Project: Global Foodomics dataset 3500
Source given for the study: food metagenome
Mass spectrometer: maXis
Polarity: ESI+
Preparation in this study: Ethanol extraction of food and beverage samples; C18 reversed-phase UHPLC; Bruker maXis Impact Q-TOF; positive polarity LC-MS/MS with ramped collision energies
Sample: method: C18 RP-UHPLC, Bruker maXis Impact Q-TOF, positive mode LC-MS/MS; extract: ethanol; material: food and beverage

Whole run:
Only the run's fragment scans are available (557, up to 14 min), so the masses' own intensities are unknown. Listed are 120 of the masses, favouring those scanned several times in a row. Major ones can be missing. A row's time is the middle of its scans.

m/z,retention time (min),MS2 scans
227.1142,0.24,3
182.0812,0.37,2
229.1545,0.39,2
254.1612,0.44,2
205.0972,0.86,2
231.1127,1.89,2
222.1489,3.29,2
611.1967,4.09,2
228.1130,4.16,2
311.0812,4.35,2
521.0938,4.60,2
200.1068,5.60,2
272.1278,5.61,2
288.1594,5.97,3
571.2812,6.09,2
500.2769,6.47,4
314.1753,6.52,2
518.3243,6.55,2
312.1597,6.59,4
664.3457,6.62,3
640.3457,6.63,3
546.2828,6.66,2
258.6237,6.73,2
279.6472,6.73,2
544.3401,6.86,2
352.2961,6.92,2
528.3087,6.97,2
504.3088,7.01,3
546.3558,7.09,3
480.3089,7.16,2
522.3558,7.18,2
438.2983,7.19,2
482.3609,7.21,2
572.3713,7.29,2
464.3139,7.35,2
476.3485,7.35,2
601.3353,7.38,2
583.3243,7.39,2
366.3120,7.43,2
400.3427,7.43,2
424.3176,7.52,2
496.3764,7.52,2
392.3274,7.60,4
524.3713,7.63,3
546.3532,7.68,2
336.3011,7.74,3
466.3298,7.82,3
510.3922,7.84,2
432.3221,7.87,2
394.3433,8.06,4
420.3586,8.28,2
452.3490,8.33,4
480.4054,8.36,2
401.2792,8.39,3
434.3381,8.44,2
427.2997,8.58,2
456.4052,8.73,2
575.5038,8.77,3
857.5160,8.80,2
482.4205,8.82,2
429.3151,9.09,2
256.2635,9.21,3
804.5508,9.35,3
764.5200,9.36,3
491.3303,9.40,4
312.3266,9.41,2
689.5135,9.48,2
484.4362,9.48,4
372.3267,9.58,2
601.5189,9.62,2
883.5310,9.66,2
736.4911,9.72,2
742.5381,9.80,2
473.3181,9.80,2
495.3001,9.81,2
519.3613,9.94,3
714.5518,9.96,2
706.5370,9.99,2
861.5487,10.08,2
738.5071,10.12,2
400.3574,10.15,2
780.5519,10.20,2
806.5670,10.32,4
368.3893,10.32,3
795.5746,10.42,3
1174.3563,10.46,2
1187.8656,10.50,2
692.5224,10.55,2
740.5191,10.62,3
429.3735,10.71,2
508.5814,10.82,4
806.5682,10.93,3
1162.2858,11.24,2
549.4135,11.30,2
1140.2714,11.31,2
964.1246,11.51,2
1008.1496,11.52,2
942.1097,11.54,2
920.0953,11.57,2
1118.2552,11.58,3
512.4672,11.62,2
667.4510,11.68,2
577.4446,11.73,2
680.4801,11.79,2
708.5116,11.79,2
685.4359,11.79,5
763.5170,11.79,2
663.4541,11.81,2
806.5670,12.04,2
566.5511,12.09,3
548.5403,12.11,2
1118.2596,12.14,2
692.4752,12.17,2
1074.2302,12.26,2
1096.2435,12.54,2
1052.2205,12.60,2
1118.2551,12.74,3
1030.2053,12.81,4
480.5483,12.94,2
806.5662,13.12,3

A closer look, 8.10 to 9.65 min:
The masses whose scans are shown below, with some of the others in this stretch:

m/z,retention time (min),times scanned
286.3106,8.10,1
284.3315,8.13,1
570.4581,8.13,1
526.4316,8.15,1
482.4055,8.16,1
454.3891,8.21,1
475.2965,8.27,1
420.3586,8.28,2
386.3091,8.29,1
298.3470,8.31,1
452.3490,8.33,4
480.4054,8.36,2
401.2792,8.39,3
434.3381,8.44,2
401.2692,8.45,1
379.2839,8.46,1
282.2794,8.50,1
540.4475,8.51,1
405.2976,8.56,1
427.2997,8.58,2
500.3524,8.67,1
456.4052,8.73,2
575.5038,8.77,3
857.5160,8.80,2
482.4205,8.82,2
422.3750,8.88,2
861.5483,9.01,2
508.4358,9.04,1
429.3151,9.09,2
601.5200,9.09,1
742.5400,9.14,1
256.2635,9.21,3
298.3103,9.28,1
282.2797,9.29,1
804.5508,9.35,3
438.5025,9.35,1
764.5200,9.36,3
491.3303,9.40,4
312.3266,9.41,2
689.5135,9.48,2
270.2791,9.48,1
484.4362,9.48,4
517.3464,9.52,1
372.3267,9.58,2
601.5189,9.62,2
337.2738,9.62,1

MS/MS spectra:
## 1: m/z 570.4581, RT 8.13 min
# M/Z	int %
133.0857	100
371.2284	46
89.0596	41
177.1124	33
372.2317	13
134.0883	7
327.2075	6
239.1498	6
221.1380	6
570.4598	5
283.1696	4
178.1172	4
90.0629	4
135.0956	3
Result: C29H64NO9+; most likely C29H60O9 as [M+NH4]+. No structure assigned.
Candidates for C29H60O9 [M+NH4]+, with the chance of each: CCCCCCCCCCCC(C)OCCOCCOCCOCCOCCOCCOCCOCCO: 0.26; CCCCCCCCCCCCCOCCOCCOCCOCCOCCOCCOCCOCCO: 0.14; CCCCCCCCCCC(CC)OCCOCCOCCOCCOCCOCCOCCOCCO (in silico): 0.04; CCCCCCC(CCCCCC)OCCOCCOCCOCCOCCOCCOCCOCCO (in silico): 0.03; something else: 0.53
Peak assignments: 89.0596: C4H9O2+; 133.0857: C6H13O3+; 177.1124: C8H17O4+; 221.1380: C10H21O5+; 371.2284: C16H35O9+; 570.4598: precursor

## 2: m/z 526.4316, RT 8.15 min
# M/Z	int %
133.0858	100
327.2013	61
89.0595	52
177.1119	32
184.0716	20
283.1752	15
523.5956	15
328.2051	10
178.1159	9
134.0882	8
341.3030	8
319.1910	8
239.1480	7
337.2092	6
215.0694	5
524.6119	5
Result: C27H60NO8+; most likely C27H56O8 as [M+NH4]+. No structure assigned. Likely class: Organooxygen compounds.
Candidates for C27H56O8 [M+NH4]+, with the chance of each: CCCCCCCCCCCCCOCCOCCOCCOCCOCCOCCOCCO: 0.19; CCCCCCCCCCCC(C)OCCOCCOCCOCCOCCOCCOCCO (in silico): 0.10; something else: 0.71
Peak assignments: 239.1480: C10H23O6+; 283.1752: C12H27O7+; 327.2013: C14H31O8+

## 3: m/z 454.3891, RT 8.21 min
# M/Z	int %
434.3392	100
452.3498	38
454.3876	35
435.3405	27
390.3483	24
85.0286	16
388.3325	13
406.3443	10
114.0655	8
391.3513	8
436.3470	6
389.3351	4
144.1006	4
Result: Ion formula probably C27H52NO4+. Much of the strong signal is not assigned to this ion.

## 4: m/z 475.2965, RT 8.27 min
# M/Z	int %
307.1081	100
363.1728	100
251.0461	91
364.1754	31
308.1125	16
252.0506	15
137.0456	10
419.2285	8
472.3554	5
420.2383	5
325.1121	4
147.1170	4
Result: C28H44O4P+; most likely C28H43O4P as [M+H]+. No structure assigned. Likely class: Organic phosphoric acids and derivatives.
Peak assignments: 251.0461: C12H12O4P+; 307.1081: C16H20O4P+; 363.1728: C20H28O4P+

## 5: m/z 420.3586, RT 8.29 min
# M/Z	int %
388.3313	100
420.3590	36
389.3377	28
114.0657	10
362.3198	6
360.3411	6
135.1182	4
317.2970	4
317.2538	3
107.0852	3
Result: Ion formula probably C25H46N3O2+.
Peak assignments: 114.0657: C4H8N3O+; 388.3313: C24H42N3O+ loss of CH4O; 420.3590: precursor

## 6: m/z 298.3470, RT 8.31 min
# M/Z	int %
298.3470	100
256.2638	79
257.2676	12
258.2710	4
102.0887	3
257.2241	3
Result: Ion formula C20H44N+; adduct and structure open.

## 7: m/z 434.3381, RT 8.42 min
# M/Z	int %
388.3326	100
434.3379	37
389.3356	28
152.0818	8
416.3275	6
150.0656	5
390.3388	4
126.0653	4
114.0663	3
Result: C25H44N3O3+; most likely C25H43N3O3 as [M+H]+. No structure assigned.
Peak assignments: 150.0656: C7H8N3O+; 152.0818: C7H10N3O+; 388.3326: C24H42N3O+ loss of CH2O2; 416.3275: C25H42N3O2+ loss of H2O; 434.3379: precursor

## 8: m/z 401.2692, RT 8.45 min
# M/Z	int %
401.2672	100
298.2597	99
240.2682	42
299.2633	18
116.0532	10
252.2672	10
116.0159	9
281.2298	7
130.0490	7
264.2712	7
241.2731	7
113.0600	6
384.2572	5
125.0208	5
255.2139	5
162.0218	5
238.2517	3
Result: By mass alone: 130.0490 C5H8NO3+, 113.0600 C6H9O2+.

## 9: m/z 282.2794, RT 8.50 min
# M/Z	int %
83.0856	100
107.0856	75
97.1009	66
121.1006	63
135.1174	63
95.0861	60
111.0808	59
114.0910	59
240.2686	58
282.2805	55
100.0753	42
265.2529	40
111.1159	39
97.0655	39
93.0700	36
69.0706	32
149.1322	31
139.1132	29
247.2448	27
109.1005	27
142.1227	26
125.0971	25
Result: Losses from the precursor: NH3 to 265.2529, C2H2O to 240.2686. Tentative formulas, best first: C18H36NO+ 0.92. Top candidate: [M+H]+ of C18H35NO. Under C18H36NO+: fragment formulas: 265.2529 C18H33O+, 240.2686 C16H34N+, 149.1322 C11H17+, 142.1227 C8H16NO+, 135.1174 C10H15+, 121.1006 C9H13+, 114.0910 C6H12NO+, 111.1159 C8H15+, 111.0808 C7H11O+, 109.1005 C8H13+, 107.0856 C8H11+, 100.0753 C5H10NO+, 97.1009 C7H13+, 97.0655 C6H9O+, 95.0861 C7H11+, 93.0700 C7H9+, 83.0856 C6H11+, 69.0706 C5H9+.

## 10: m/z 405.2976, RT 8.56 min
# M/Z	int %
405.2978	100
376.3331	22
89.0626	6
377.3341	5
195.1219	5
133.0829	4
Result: Ion formula C23H42NaO4+; adduct and structure open. This ion alone may not settle the call.

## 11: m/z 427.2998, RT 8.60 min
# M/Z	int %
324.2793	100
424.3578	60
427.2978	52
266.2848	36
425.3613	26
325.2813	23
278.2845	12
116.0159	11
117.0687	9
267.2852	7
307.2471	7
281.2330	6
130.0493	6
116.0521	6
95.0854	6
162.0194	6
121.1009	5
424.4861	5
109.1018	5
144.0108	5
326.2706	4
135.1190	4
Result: By mass alone: 130.0493 C5H8NO3+, 121.1009 C9H13+, 95.0854 C7H11+.

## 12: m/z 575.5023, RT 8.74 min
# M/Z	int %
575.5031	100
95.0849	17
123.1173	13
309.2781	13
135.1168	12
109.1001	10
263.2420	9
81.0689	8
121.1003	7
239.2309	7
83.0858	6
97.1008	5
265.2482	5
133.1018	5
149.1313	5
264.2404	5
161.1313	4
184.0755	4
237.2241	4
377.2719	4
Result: Ion formula C37H67O4+; adduct and structure open. This scan alone may not settle the call.
Peak assignments: 81.0689: C6H9+; 83.0858: C6H11+; 95.0849: C7H11+; 97.1008: C7H13+; 109.1001: C8H13+; 121.1003: C9H13+; 123.1173: C9H15+; 133.1018: C10H13+; 135.1168: C10H15+; 161.1313: C12H17+; 309.2781: C20H37O2+; 575.5031: precursor

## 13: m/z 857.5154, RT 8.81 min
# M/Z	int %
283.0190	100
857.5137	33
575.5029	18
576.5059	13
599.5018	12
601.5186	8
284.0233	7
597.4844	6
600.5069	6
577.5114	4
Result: C43H79NaO13P+; most likely C43H79O13P as [M+Na]+. No structure assigned. Likely class: Glycerophospholipids.
Peak assignments: 283.0190: C6H13NaO9P+; 857.5137: precursor

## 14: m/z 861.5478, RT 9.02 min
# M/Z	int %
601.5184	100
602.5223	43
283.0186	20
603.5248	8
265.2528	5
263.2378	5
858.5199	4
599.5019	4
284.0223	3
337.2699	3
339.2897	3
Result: C45H82O13P+; most likely C45H81O13P as [M+H]+. No structure assigned.
Peak assignments: 263.2378: C18H31O+; 265.2528: C18H33O+; 599.5019: C39H67O4+; 601.5184: C39H69O4+

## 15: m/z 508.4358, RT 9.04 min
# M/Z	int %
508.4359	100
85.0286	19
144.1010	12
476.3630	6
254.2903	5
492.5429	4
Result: Ion formula probably C31H58NO4+.
Peak assignments: 85.0286: C4H5O2+; 144.1010: C7H14NO2+; 508.4359: precursor

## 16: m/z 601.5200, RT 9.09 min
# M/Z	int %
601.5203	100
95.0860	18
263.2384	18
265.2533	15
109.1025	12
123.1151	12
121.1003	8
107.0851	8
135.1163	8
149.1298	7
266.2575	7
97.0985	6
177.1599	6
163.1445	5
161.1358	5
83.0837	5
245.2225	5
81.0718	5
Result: Ion formula probably C39H69O4+. The call may need more than this one scan.

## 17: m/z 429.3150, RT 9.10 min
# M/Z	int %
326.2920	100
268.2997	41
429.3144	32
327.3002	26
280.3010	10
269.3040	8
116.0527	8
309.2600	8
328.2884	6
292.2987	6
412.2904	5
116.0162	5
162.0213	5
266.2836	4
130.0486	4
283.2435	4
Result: C23H45N2O3S+; most likely C23H44N2O3S as [M+H]+. No structure assigned.
Candidates for C23H44N2O3S [M+H]+, with the chance of each: CCCCCCCCCCCCCCCCCC1NC(C(=O)NCC(=O)O)CS1 (in silico): 0.10; CCCCCCCCC=CCCCCCCCCNC(CS)C(=O)NCC(=O)O (in silico): 0.07; something else: 0.83
Peak assignments: 116.0162: C4H6NOS+; 116.0527: C5H10NS+; 162.0213: C5H8NO3S+; 266.2836: C18H36N+; 268.2997: C18H38N+; 292.2987: C20H38N+; 309.2600: C20H37S+; 327.3002: C19H39N2O2+; 429.3144: precursor

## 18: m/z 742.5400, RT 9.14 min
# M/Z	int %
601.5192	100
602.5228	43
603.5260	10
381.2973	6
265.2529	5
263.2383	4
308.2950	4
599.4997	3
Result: PE 36:3, C41H76NO8P, [M+H]+; phosphatidylethanolamine by its class-specific fragments. Sum composition; the individual chains are not resolved.
Peak assignments: 265.2529: C18H33O+; 601.5192: C39H69O4+

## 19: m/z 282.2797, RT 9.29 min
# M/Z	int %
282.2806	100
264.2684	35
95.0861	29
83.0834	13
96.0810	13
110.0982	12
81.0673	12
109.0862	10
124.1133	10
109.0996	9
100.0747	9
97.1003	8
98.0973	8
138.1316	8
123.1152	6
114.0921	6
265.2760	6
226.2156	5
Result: Losses from the precursor: H2O to 264.2684, C4H8 to 226.2156. By mass alone: 96.0810 C6H10N+, 95.0861 C7H11+.

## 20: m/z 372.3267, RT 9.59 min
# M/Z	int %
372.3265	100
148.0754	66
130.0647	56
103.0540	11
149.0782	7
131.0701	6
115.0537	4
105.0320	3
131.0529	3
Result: C25H42NO+; most likely C25H41NO as [M+H]+. No structure assigned.
Candidates for C25H41NO [M+H]+, with the chance of each: N-hexadecyl-3-phenylprop-2-enamide, CCCCCCCCCCCCCCCCNC(=O)C=Cc1ccccc1: 0.21; CCCCCCCCCCCCCCCC[N+]([O-])=CC=Cc1ccccc1 (in silico): 0.15; something else: 0.64
Peak assignments: 103.0540: C8H7+; 115.0537: C9H7+; 130.0647: C9H8N+; 148.0754: C9H10NO+; 372.3265: precursor

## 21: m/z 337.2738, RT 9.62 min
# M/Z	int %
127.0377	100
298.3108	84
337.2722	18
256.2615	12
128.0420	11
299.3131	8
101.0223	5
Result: Ion formula probably C21H37O3+. May be an in-source fragment.

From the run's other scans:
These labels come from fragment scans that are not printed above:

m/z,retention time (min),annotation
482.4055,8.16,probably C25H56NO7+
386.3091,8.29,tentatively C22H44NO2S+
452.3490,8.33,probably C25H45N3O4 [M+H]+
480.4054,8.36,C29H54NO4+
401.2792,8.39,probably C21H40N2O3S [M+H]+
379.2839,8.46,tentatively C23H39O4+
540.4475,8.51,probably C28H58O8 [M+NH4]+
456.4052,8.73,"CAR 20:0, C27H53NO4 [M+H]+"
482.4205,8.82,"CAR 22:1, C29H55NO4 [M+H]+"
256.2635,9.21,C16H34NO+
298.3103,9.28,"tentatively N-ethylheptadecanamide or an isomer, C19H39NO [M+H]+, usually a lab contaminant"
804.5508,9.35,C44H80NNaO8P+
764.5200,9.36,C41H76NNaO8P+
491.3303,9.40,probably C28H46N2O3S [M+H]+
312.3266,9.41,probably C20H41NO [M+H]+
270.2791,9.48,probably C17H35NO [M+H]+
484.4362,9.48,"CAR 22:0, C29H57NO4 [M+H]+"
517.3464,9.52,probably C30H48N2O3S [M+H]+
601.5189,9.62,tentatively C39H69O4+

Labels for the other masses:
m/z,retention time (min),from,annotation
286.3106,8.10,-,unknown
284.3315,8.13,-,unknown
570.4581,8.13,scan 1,probably C29H60O9 [M+NH4]+
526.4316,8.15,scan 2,probably C27H56O8 [M+NH4]+
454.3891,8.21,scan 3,tentatively C27H52NO4+ (the spectrum may be mixed)
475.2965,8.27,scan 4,probably C28H43O4P [M+H]+
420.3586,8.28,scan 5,tentatively C25H46N3O2+
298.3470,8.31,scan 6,probably C20H44N+
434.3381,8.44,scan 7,probably C25H43N3O3 [M+H]+
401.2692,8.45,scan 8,unknown
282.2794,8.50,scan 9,unknown
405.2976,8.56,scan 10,probably C23H42NaO4+
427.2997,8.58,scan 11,unknown
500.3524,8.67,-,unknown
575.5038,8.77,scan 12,probably C37H67O4+
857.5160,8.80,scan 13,probably C43H79O13P [M+Na]+
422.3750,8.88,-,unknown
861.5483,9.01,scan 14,probably C45H81O13P [M+H]+
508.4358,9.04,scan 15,tentatively C31H58NO4+
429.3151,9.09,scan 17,probably C23H44N2O3S [M+H]+
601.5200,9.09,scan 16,tentatively C39H69O4+
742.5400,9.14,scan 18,"PE 36:3, C41H76NO8P [M+H]+"
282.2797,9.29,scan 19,unknown
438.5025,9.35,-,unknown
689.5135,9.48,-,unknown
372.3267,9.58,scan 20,probably C25H41NO [M+H]+
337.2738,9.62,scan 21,tentatively C21H37O3+